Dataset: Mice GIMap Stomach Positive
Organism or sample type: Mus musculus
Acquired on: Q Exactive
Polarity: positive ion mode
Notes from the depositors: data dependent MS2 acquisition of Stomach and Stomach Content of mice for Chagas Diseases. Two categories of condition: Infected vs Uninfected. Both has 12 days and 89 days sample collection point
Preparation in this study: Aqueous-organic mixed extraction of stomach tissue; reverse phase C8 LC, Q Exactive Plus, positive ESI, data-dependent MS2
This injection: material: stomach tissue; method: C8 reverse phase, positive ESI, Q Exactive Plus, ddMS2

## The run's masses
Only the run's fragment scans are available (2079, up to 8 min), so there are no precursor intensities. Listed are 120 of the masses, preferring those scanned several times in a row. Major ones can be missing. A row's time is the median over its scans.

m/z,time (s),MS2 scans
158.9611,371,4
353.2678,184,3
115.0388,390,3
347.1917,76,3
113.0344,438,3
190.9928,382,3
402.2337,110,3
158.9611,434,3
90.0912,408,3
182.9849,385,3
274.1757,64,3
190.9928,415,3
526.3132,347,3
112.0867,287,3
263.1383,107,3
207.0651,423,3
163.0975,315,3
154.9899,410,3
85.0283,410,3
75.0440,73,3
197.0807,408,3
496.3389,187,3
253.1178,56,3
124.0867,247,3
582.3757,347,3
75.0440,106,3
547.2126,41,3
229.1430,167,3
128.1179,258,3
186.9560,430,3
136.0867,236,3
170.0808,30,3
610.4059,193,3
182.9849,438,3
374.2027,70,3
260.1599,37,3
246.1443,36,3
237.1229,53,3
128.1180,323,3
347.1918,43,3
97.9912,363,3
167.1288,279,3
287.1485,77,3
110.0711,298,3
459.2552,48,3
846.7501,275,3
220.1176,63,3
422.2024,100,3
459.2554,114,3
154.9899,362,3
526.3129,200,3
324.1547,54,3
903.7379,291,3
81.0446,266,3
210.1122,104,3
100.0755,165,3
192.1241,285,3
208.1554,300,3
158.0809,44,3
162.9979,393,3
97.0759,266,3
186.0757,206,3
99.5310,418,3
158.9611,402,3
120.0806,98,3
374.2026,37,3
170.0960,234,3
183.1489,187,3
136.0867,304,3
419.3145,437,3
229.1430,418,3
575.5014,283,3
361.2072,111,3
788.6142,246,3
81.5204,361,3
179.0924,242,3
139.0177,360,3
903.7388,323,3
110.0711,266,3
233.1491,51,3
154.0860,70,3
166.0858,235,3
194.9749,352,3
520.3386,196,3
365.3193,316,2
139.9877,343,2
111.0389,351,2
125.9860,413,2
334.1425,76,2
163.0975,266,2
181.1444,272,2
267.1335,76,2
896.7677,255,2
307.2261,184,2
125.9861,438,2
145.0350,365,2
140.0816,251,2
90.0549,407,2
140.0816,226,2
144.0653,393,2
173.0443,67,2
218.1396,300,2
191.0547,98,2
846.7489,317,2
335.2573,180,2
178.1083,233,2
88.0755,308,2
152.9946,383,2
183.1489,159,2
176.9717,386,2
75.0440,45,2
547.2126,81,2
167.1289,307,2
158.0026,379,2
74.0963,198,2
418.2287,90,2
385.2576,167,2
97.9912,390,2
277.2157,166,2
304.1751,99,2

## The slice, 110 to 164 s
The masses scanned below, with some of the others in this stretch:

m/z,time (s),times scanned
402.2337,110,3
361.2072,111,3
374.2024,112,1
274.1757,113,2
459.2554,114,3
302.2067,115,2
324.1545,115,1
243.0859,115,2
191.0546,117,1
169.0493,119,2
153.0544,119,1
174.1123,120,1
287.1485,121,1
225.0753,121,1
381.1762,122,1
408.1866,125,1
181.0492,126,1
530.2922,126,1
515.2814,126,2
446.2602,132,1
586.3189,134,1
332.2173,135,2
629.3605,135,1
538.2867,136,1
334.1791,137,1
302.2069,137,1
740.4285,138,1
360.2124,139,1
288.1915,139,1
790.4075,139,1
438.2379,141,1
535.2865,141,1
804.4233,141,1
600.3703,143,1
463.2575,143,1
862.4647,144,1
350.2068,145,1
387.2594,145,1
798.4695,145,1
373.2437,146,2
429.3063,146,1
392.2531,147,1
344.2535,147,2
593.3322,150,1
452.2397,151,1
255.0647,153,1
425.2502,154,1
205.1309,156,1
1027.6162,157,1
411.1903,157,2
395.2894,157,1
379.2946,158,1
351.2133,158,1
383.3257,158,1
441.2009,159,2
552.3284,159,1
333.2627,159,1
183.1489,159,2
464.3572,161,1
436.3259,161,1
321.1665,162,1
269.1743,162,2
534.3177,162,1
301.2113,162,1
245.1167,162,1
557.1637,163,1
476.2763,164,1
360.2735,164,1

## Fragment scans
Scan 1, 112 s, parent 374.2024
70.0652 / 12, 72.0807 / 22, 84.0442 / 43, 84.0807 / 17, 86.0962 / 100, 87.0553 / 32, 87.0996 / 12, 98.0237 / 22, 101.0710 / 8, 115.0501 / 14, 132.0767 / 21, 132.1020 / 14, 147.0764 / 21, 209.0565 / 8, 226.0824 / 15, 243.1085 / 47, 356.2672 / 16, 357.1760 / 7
Tentatively Asn-Gln-Ile, CCC(C)C(NC(=O)C(CCC(N)=O)NC(=O)C(N)CC(N)=O)C(=O)O or a related isomer (C15H27N5O6, [M+H]+). Estimated probability 0.51.
Structure candidates for C15H27N5O6 [M+H]+, most likely first:
Asn-Gln-Ile, CCC(C)C(NC(=O)C(CCC(N)=O)NC(=O)C(N)CC(N)=O)C(=O)O: 0.35
Asn-Gln-Leu, CC(C)CC(NC(=O)C(CCC(N)=O)NC(=O)C(N)CC(N)=O)C(=O)O: 0.06
none of these: 0.59
Peak assignments:
70.0652 C4H8N+
72.0807 C4H10N+
84.0442 C4H6NO+
84.0807 C5H10N+
86.0962 C5H12N+
87.0553 C3H7N2O+
98.0237 C4H4NO2+
101.0710 C4H9N2O+
115.0501 C4H7N2O2+
132.0767 C4H10N3O2+
132.1020 C6H14NO2+
147.0764 C5H11N2O3+
226.0824 C9H12N3O4+ loss of C6H16N2O2
243.1085 C9H15N4O4+ loss of C6H13NO2
357.1760 C15H25N4O6+ loss of NH3

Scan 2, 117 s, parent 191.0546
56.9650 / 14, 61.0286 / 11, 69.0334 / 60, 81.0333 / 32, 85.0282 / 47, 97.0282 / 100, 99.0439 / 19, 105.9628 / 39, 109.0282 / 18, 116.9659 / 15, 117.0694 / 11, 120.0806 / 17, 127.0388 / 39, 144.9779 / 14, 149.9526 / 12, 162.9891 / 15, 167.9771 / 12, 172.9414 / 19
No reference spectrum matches. Candidate ion formulas, none certain: C7H11O6+, score 0.93. Top candidate: [M+H]+ of C7H10O6. Assuming C7H11O6+: fragments: 127.0388 C6H7O3+, 109.0282 C6H5O2+, 99.0439 C5H7O2+, 97.0282 C5H5O2+, 85.0282 C4H5O2+, 81.0333 C5H5O+, 69.0334 C4H5O+, 61.0286 C2H5O2+. Neutral losses: CH2O2 + H2O to 127.0388.

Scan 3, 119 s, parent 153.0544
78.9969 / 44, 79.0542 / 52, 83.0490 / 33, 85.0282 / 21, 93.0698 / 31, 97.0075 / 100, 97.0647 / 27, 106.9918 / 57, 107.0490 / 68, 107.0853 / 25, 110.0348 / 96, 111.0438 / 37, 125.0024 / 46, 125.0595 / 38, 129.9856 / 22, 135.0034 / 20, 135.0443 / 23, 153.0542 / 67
Ion formula C8H9O3+; adduct and structure open. Estimated probability 1.00.
Peak assignments:
79.0542 C6H7+ loss of C2H2O3
83.0490 C5H7O+ loss of C3H2O2
85.0282 C4H5O2+ loss of C4H4O
97.0647 C6H9O+ loss of C2O2
107.0490 C7H7O+ loss of CH2O2
111.0438 C6H7O2+ loss of C2H2O
125.0595 C7H9O2+ loss of CO
135.0443 C8H7O2+ loss of H2O
153.0542 C8H9O3+ (precursor)

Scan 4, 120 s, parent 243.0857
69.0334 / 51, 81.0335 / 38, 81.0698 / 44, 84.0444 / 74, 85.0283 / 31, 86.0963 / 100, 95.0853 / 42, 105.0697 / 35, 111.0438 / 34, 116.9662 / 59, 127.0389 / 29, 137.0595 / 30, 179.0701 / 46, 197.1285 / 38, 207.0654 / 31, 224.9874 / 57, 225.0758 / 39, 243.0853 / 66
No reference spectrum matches. No confident formula. Neutral losses: H2O to 225.0758, CH2O2 + H2O to 179.0701, C5H8O4 to 111.0438, C6H10O5 to 81.0335. Fragments with one fitting formula: 137.0595 C8H9O2+, 127.0389 C6H7O3+, 111.0438 C6H7O2+, 105.0697 C8H9+, 95.0853 C7H11+, 85.0283 C4H5O2+, 84.0444 C4H6NO+, 81.0698 C6H9+, 81.0335 C5H5O+, 69.0334 C4H5O+. Often a marker: 84.0444 (glutamate or glutamine fragment); isomers are possible.

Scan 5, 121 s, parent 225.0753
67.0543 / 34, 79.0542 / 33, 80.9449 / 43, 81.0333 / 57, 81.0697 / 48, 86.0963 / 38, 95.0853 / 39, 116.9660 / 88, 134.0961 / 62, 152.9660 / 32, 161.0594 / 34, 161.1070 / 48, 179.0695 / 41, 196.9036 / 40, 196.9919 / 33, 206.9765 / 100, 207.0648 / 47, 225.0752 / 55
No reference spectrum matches. No confident formula. Neutral losses: H2O to 207.0648, CH2O2 to 179.0695, CH2O2 + H2O to 161.0594. Fragments with one fitting formula: 95.0853 C7H11+, 81.0697 C6H9+, 81.0333 C5H5O+, 79.0542 C6H7+, 67.0543 C5H7+.

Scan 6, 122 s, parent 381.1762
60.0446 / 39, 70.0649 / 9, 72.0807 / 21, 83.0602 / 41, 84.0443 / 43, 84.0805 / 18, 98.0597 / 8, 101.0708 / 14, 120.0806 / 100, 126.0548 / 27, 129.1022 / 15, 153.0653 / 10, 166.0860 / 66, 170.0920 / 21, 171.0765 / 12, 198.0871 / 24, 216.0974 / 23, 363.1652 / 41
[M+H]+ of C17H24N4O6; probably Gln-Ser-Phe, NC(=O)CCC(N)C(=O)NC(CO)C(=O)NC(Cc1ccccc1)C(=O)O or a near isomer. Estimated probability 0.77.
Peak assignments:
60.0446 C2H6NO+
70.0649 C4H8N+
72.0807 C4H10N+
83.0602 C4H7N2+
84.0443 C4H6NO+
84.0805 C5H10N+
98.0597 C5H8NO+
101.0708 C4H9N2O+
120.0806 C8H10N+
126.0548 C6H8NO2+
129.1022 C6H13N2O+
153.0653 C7H9N2O2+
166.0860 C9H12NO2+
170.0920 C7H12N3O2+
171.0765 C7H11N2O3+
198.0871 C8H12N3O3+ loss of C9H13NO3
216.0974 C8H14N3O4+ loss of C9H11NO2
363.1652 C17H23N4O5+ loss of H2O

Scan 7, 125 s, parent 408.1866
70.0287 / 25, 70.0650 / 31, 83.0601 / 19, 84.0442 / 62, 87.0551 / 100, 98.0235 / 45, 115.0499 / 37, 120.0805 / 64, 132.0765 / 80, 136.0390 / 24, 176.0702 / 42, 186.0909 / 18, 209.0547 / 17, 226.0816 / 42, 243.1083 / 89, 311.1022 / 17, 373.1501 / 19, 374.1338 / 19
[M+H]+ of C18H25N5O6; probably Asn-Gln-Phe, NC(=O)CCC(NC(=O)C(N)CC(N)=O)C(=O)NC(Cc1ccccc1)C(=O)O or a near isomer. Estimated probability 0.75.
Peak assignments:
70.0287 C3H4NO+
70.0650 C4H8N+
83.0601 C4H7N2+
84.0442 C4H6NO+
87.0551 C3H7N2O+
98.0235 C4H4NO2+
115.0499 C4H7N2O2+
120.0805 C8H10N+
132.0765 C4H10N3O2+
136.0390 C7H6NO2+
176.0702 C10H10NO2+
186.0909 C12H12NO+
209.0547 C9H9N2O4+ loss of C9H17N3O2
226.0816 C9H12N3O4+ loss of C9H14N2O2
243.1083 C9H15N4O4+ loss of C9H11NO2
311.1022 C17H15N2O4+
373.1501 C18H21N4O5+ loss of H2O + NH3

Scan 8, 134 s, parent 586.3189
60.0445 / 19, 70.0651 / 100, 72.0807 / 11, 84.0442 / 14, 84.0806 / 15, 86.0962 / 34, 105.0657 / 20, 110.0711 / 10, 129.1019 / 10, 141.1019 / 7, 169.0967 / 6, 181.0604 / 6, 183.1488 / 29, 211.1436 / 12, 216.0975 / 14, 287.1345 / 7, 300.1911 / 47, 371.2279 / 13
C25H44N7O9+; most likely C25H43N7O9 as [M+H]+. No structure assigned. Estimated probability 0.90. Likely class: Polypeptides.
Structure candidates for C25H43N7O9 [M+H]+, most likely first:
CC(C)CC(NC(=O)C1CCCN1C(=O)C(C)NC(=O)C(CCC(N)=O)NC(=O)C(N)CO)C(=O)NC(C)C(=O)O (in silico): 0.15
none of these: 0.85
Peak assignments:
60.0445 C2H6NO+
70.0651 C4H8N+
72.0807 C4H10N+
84.0442 C4H6NO+
84.0806 C5H10N+
86.0962 C5H12N+
105.0657 C3H9N2O2+
110.0711 C5H8N3+
129.1019 C6H13N2O+
141.1019 C7H13N2O+
169.0967 C8H13N2O2+
181.0604 C8H9N2O3+
183.1488 C10H19N2O+
211.1436 C11H19N2O2+
216.0975 C8H14N3O4+
287.1345 C11H19N4O5+
300.1911 C14H26N3O4+

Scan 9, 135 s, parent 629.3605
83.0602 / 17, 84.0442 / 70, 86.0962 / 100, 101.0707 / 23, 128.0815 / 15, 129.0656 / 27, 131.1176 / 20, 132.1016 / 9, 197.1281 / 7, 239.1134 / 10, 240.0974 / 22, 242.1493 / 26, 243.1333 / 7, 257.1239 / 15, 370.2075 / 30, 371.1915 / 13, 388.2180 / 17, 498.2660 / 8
C27H49N8O9+; most likely C27H48N8O9 as [M+H]+. No structure assigned. Estimated probability 0.88.
Peak assignments:
83.0602 C4H7N2+
84.0442 C4H6NO+
86.0962 C5H12N+
101.0707 C4H9N2O+
128.0815 C5H10N3O+
129.0656 C5H9N2O2+
131.1176 C6H15N2O+
132.1016 C6H14NO2+
197.1281 C10H17N2O2+
239.1134 C10H15N4O3+
240.0974 C10H14N3O4+
242.1493 C11H20N3O3+
243.1333 C11H19N2O4+
257.1239 C10H17N4O4+
371.1915 C16H27N4O6+
388.2180 C16H30N5O6+
498.2660 C21H36N7O7+ loss of C6H13NO2

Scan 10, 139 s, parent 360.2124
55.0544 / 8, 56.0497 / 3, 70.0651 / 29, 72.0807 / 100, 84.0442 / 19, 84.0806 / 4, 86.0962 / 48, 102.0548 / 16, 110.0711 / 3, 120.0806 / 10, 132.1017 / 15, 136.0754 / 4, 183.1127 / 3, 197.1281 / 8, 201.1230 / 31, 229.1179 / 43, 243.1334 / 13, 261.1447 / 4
C16H30N3O6+; most likely C16H29N3O6 as [M+H]+. No structure assigned. Estimated probability 0.97.
Structure candidates for C16H29N3O6 [M+H]+, most likely first:
Val-Glu-Ile, CCC(C)C(NC(=O)C(CCC(=O)O)NC(=O)C(N)C(C)C)C(=O)O: 0.07
Glu-Val-Ile, CCC(C)C(NC(=O)C(NC(=O)C(N)CCC(=O)O)C(C)C)C(=O)O: 0.03
none of these: 0.90
Peak assignments:
55.0544 C4H7+
70.0651 C4H8N+
72.0807 C4H10N+
84.0442 C4H6NO+
86.0962 C5H12N+
102.0548 C4H8NO2+
120.0806 C8H10N+
132.1017 C6H14NO2+
136.0754 C8H10NO+
197.1281 C10H17N2O2+ loss of C6H13NO4
201.1230 C9H17N2O3+ loss of C7H13NO3
229.1179 C10H17N2O4+ loss of C6H13NO2
243.1334 C11H19N2O4+ loss of C5H11NO2
261.1447 C11H21N2O5+ loss of C5H9NO

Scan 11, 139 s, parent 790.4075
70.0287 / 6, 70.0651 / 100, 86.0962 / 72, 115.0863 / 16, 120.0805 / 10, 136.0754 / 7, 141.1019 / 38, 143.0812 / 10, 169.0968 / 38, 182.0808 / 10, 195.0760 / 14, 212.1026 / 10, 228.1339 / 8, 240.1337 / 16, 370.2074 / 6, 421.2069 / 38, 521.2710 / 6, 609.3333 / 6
Ion formula probably C36H56N9O11+. Estimated probability 0.69.
Peak assignments:
70.0287 C3H4NO+
70.0651 C4H8N+
86.0962 C5H12N+
115.0863 C5H11N2O+
120.0805 C8H10N+
136.0754 C8H10NO+
141.1019 C7H13N2O+
143.0812 C6H11N2O2+
169.0968 C8H13N2O2+
182.0808 C9H12NO3+
195.0760 C9H11N2O3+
212.1026 C9H14N3O3+
228.1339 C10H18N3O3+
240.1337 C11H18N3O3+
609.3333 C27H45N8O8+ loss of C9H11NO3

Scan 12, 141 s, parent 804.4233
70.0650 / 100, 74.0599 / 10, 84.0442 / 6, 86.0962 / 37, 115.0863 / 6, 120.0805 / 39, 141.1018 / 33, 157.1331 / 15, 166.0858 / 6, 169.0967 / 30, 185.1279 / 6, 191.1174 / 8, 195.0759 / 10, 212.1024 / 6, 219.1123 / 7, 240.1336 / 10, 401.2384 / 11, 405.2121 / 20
Ion formula probably C37H58N9O11+. Estimated probability 0.88.
Peak assignments:
70.0650 C4H8N+
74.0599 C3H8NO+
84.0442 C4H6NO+
86.0962 C5H12N+
115.0863 C5H11N2O+
120.0805 C8H10N+
141.1018 C7H13N2O+
157.1331 C8H17N2O+
166.0858 C9H12NO2+
169.0967 C8H13N2O2+
185.1279 C9H17N2O2+
191.1174 C11H15N2O+
195.0759 C9H11N2O3+
212.1024 C9H14N3O3+
219.1123 C12H15N2O2+
240.1336 C11H18N3O3+

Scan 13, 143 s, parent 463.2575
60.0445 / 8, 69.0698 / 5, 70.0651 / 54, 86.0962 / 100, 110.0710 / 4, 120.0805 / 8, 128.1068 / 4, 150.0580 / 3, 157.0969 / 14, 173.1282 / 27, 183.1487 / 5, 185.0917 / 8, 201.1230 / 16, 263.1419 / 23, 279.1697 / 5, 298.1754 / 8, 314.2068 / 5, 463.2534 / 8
C20H39N4O6S+; most likely C20H38N4O6S as [M+H]+. No structure assigned. A better scan would help confirm this. Estimated probability 0.82.
Peak assignments:
60.0445 C2H6NO+
69.0698 C5H9+
70.0651 C4H8N+
86.0962 C5H12N+
120.0805 C8H10N+
157.0969 C7H13N2O2+
173.1282 C8H17N2O2+
183.1487 C10H19N2O+
185.0917 C8H13N2O3+
201.1230 C9H17N2O3+
263.1419 C11H23N2O3S+
279.1697 C15H23N2O3+
298.1754 C14H24N3O4+ loss of C6H15NO2S
314.2068 C15H28N3O4+ loss of C5H11NO2S
463.2534 C20H39N4O6S+ (precursor)

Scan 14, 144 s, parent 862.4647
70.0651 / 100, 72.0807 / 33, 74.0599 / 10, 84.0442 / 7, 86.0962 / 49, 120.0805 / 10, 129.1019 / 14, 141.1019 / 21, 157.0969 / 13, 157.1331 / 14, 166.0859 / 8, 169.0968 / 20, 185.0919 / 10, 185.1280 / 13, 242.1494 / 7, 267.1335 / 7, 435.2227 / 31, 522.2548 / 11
Ion formula probably C40H64N9O12+. Estimated probability 0.69.
Peak assignments:
70.0651 C4H8N+
72.0807 C4H10N+
74.0599 C3H8NO+
84.0442 C4H6NO+
86.0962 C5H12N+
120.0805 C8H10N+
129.1019 C6H13N2O+
141.1019 C7H13N2O+
157.0969 C7H13N2O2+
157.1331 C8H17N2O+
166.0859 C9H12NO2+
169.0968 C8H13N2O2+
185.0919 C8H13N2O3+
185.1280 C9H17N2O2+
242.1494 C11H20N3O3+
267.1335 C13H19N2O4+

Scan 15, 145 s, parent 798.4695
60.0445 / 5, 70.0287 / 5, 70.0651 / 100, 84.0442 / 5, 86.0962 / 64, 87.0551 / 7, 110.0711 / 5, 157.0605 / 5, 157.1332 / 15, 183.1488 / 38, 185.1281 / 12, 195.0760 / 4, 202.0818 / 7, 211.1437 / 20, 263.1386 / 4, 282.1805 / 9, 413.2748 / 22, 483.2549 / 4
Ion formula probably C36H64N9O11+. Estimated probability 0.69.
Peak assignments:
60.0445 C2H6NO+
70.0287 C3H4NO+
70.0651 C4H8N+
84.0442 C4H6NO+
86.0962 C5H12N+
87.0551 C3H7N2O+
110.0711 C5H8N3+
157.0605 C6H9N2O3+
157.1332 C8H17N2O+
183.1488 C10H19N2O+
185.1281 C9H17N2O2+
195.0760 C9H11N2O3+
202.0818 C7H12N3O4+
211.1437 C11H19N2O2+
282.1805 C14H24N3O3+

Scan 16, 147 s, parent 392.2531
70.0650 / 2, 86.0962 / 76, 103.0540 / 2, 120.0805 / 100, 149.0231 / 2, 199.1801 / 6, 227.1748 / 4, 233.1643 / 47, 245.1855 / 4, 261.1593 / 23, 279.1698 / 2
Tentatively Phe-Leu-Ile, CCC(C)C(NC(=O)C(CC(C)C)NC(=O)C(N)Cc1ccccc1)C(=O)O or a related isomer (C21H33N3O4, [M+H]+). Estimated probability 0.52.
Peak assignments:
86.0962 C5H12N+
120.0805 C8H10N+
199.1801 C11H23N2O+ loss of C10H11NO3
233.1643 C14H21N2O+ loss of C7H13NO3
245.1855 C12H25N2O3+ loss of C9H9NO
261.1593 C15H21N2O2+ loss of C6H13NO2

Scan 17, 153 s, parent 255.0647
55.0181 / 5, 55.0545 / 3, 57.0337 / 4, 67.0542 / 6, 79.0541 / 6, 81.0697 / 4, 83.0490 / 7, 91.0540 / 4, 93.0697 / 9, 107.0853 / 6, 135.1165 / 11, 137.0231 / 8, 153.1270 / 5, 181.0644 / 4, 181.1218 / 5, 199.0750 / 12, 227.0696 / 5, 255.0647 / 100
[M+H]+ of C15H10O4, probably Daidzein, O=c1c(-c2ccc(O)cc2)coc2cc(O)ccc12.

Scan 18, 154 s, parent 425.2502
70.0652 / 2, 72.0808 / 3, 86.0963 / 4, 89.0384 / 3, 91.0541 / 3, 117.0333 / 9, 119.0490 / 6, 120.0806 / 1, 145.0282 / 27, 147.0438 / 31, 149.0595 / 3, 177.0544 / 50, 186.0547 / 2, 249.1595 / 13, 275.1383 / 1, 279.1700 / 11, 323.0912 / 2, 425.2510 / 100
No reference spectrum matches. No confident formula. Fragments with one fitting formula: 91.0541 C7H7+, 89.0384 C7H5+, 86.0963 C5H12N+, 72.0808 C4H10N+.

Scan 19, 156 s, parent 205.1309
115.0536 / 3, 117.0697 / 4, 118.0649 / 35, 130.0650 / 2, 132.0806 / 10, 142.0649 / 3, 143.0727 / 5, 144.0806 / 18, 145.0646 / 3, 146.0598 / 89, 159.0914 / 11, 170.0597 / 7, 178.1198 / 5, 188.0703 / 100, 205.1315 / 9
Ion formula probably C10H18N2NaO+. A better scan would help confirm this. Much of the strong signal is not assigned to this ion.

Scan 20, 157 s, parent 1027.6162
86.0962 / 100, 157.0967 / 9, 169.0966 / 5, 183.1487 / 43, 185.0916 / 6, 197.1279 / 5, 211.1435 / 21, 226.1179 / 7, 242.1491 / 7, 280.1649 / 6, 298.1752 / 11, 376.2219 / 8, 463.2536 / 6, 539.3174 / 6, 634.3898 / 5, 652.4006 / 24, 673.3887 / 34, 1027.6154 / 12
Ion formula probably C51H83N10O12+. Estimated probability 0.63.
Peak assignments:
86.0962 C5H12N+
157.0967 C7H13N2O2+
169.0966 C8H13N2O2+
183.1487 C10H19N2O+
185.0916 C8H13N2O3+
197.1279 C10H17N2O2+
211.1435 C11H19N2O2+
226.1179 C10H16N3O3+
242.1491 C11H20N3O3+
280.1649 C14H22N3O3+
298.1752 C14H24N3O4+
376.2219 C20H30N3O4+
1027.6154 C51H83N10O12+ (precursor)

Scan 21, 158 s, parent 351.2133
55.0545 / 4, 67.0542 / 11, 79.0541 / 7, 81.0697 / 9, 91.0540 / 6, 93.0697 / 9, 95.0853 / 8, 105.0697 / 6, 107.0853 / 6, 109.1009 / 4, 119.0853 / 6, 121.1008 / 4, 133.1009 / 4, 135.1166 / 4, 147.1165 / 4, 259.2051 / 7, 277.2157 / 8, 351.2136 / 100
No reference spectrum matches. No confident formula. Fragments with one fitting formula: 147.1165 C11H15+, 135.1166 C10H15+, 133.1009 C10H13+, 121.1008 C9H13+, 119.0853 C9H11+, 109.1009 C8H13+, 107.0853 C8H11+, 105.0697 C8H9+, 95.0853 C7H11+, 93.0697 C7H9+, 91.0540 C7H7+, 81.0697 C6H9+, 79.0541 C6H7+, 67.0542 C5H7+, 55.0545 C4H7+. Often a marker: 91.0540 (benzyl or tropylium); isomers are possible.

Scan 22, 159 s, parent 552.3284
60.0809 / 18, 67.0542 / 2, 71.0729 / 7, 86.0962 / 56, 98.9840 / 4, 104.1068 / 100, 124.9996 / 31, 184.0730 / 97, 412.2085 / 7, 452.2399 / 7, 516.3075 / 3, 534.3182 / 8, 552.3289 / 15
A weak lead: LPC 18:2;O2, C26H50NO9P, [M+H]+. Estimated probability 0.90.
Peak assignments:
60.0809 C3H10N+
86.0962 C5H12N+
104.1068 C5H14NO+
124.9996 C2H6O4P+
184.0730 C5H15NO4P+
412.2085 C17H35NO8P+ loss of C9H16O
452.2399 C20H39NO8P+ loss of C6H12O
534.3182 C26H49NO8P+ loss of H2O
552.3289 C26H51NO9P+ (precursor)

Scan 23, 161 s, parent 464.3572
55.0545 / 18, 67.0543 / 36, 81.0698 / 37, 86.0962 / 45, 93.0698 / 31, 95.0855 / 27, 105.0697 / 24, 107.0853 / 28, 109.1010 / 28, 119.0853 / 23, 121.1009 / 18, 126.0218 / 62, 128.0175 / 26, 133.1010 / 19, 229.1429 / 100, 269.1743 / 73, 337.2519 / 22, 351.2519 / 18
Ion formula probably C24H50NO7+. The call may need more than this one scan. Estimated probability 0.71.
Peak assignments:
55.0545 C4H7+
67.0543 C5H7+
81.0698 C6H9+
93.0698 C7H9+
95.0855 C7H11+
105.0697 C8H9+
107.0853 C8H11+
109.1010 C8H13+
119.0853 C9H11+
121.1009 C9H13+
133.1010 C10H13+
229.1429 C12H21O4+
351.2519 C21H35O4+

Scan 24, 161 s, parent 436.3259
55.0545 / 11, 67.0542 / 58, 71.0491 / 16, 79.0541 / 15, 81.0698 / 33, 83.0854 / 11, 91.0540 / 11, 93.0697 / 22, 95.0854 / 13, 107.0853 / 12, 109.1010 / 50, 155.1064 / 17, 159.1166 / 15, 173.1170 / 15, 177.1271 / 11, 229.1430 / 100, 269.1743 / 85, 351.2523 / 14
C22H46NO7+; most likely C22H42O7 as [M+NH4]+. No structure assigned. Estimated probability 0.86.
Peak assignments:
55.0545 C4H7+
67.0542 C5H7+
71.0491 C4H7O+
79.0541 C6H7+
81.0698 C6H9+
83.0854 C6H11+
91.0540 C7H7+
93.0697 C7H9+
95.0854 C7H11+
107.0853 C8H11+
109.1010 C8H13+
155.1064 C9H15O2+
159.1166 C12H15+
173.1170 C9H17O3+
177.1271 C12H17O+
229.1430 C12H21O4+
351.2523 C21H35O4+

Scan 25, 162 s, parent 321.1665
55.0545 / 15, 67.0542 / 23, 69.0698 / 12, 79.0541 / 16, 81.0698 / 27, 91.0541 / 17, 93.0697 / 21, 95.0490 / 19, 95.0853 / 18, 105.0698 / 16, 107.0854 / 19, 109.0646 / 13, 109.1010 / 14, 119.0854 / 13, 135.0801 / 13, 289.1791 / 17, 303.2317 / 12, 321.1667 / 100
C16H26NaO5+; most likely C16H26O5 as [M+Na]+. No structure assigned. Estimated probability 0.89.
Structure candidates for C16H26O5 [M+Na]+, most likely first:
CC1CCC2C(C)C(O)OC3OC4(C)CCC1C32COO4: 0.10
Artemether, COC1OC2OC3(C)CCC4C(C)CCC(C1C)C24OO3: 0.06
none of these: 0.84
Peak assignments:
55.0545 C4H7+
67.0542 C5H7+
69.0698 C5H9+
79.0541 C6H7+
81.0698 C6H9+
91.0541 C7H7+
93.0697 C7H9+
95.0490 C6H7O+
95.0853 C7H11+
105.0698 C8H9+
107.0854 C8H11+
109.0646 C7H9O+
109.1010 C8H13+
119.0854 C9H11+
135.0801 C9H11O+ loss of C7H15NaO4
321.1667 C16H26NaO5+ (precursor)

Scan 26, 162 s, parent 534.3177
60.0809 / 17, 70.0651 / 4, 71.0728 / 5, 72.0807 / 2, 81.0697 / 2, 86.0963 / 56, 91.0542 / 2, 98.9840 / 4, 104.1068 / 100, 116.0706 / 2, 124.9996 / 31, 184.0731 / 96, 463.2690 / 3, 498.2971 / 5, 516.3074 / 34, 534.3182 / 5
Appears at about the same time as scan 22, and together they fit one molecule, C26H50NO9P, as [M+H]+ there and [M+H-H2O]+ here. Without that clue: Probably PC 18:2, C26H48NO8P, as [M+H]+. Estimated probability 0.86.
Peak assignments:
60.0809 C3H10N+
70.0651 C4H8N+
86.0963 C5H12N+
104.1068 C5H14NO+
124.9996 C2H6O4P+
184.0731 C5H15NO4P+
498.2971 C26H45NO6P+ loss of 2 H2O
516.3074 C26H47NO7P+ loss of H2O
534.3182 C26H49NO8P+ (precursor)

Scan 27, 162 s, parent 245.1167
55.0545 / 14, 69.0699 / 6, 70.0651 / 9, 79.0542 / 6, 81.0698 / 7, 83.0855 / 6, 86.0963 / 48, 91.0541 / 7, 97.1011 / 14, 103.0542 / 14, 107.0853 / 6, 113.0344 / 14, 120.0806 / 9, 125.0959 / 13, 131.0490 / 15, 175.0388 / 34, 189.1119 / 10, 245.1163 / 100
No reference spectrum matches. No confident formula. Fragments with one fitting formula: 125.0959 C8H13O+, 120.0806 C8H10N+, 107.0853 C8H11+, 103.0542 C8H7+, 97.1011 C7H13+, 91.0541 C7H7+, 86.0963 C5H12N+, 83.0855 C6H11+, 81.0698 C6H9+, 79.0542 C6H7+, 70.0651 C4H8N+, 69.0699 C5H9+, 55.0545 C4H7+. Often a marker: 120.0806 (phenylalanine immonium), 86.0963 (leucine or isoleucine immonium), 70.0651 (proline immonium); isomers are possible.

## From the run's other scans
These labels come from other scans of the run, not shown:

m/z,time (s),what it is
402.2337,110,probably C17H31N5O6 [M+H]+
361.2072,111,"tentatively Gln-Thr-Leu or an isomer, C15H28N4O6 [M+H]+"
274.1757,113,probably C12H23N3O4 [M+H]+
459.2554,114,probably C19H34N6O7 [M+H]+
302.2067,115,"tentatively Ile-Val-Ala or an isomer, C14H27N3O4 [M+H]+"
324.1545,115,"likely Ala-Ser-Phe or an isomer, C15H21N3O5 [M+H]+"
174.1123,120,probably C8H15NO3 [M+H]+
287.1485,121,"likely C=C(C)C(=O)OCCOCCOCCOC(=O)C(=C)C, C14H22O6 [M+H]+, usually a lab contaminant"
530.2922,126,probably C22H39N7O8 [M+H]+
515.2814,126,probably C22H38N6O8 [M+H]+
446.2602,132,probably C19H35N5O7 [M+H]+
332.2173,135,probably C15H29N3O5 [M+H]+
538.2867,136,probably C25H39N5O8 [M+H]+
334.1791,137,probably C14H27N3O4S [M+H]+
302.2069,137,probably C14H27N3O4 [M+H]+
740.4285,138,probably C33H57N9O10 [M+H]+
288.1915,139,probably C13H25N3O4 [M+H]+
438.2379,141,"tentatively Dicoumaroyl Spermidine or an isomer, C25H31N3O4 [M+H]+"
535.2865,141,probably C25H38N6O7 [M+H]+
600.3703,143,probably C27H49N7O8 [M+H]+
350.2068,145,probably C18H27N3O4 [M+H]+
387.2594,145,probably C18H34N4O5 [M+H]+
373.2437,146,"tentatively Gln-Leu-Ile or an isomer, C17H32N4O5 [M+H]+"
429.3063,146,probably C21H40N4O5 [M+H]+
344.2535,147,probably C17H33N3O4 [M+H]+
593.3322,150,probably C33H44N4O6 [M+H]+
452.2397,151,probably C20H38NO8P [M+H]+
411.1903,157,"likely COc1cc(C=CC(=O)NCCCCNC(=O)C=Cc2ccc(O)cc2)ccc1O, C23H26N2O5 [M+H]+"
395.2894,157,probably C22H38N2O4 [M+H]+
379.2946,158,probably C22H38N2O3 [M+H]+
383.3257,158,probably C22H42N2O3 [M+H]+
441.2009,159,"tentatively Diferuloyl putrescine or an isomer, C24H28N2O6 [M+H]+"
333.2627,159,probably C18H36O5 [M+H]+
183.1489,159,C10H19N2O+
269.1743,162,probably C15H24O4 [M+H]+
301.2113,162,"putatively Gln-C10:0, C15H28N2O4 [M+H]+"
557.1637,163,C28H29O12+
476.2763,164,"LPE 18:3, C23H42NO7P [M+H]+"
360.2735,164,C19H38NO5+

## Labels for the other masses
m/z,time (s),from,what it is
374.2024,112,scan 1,"tentatively Asn-Gln-Ile or an isomer, C15H27N5O6 [M+H]+"
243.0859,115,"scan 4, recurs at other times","unknown (perhaps background, or a peak's tail)"
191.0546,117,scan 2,unknown
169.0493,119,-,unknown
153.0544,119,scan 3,C8H9O3+
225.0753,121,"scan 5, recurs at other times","unknown (perhaps background, or a peak's tail)"
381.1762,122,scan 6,"likely Gln-Ser-Phe or an isomer, C17H24N4O6 [M+H]+"
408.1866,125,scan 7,"likely Asn-Gln-Phe or an isomer, C18H25N5O6 [M+H]+"
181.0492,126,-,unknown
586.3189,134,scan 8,probably C25H43N7O9 [M+H]+
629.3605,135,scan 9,probably C27H48N8O9 [M+H]+
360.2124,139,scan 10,probably C16H29N3O6 [M+H]+
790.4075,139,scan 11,tentatively C36H56N9O11+
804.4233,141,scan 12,tentatively C37H58N9O11+
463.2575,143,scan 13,probably C20H38N4O6S [M+H]+
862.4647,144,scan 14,tentatively C40H64N9O12+
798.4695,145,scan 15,tentatively C36H64N9O11+
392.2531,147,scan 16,"tentatively Phe-Leu-Ile or an isomer, C21H33N3O4 [M+H]+"
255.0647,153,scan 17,"likely Daidzein, C15H10O4 [M+H]+"
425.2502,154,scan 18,unknown
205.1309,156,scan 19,tentatively C10H18N2NaO+ (the spectrum may be mixed)
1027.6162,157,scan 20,tentatively C51H83N10O12+
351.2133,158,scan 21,unknown
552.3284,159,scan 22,"tentatively LPC 18:2;O2, C26H50NO9P [M+H]+"
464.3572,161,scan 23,tentatively C24H50NO7+
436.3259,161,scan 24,probably C22H42O7 [M+NH4]+
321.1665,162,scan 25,probably C16H26O5 [M+Na]+
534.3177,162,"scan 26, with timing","likely PC 18:2, C26H48NO8P [M+H]+, though it may just be [M+H-H2O]+ of the molecule that gives 552.3284 (tentatively LPC 18:2;O2)"
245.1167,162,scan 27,unknown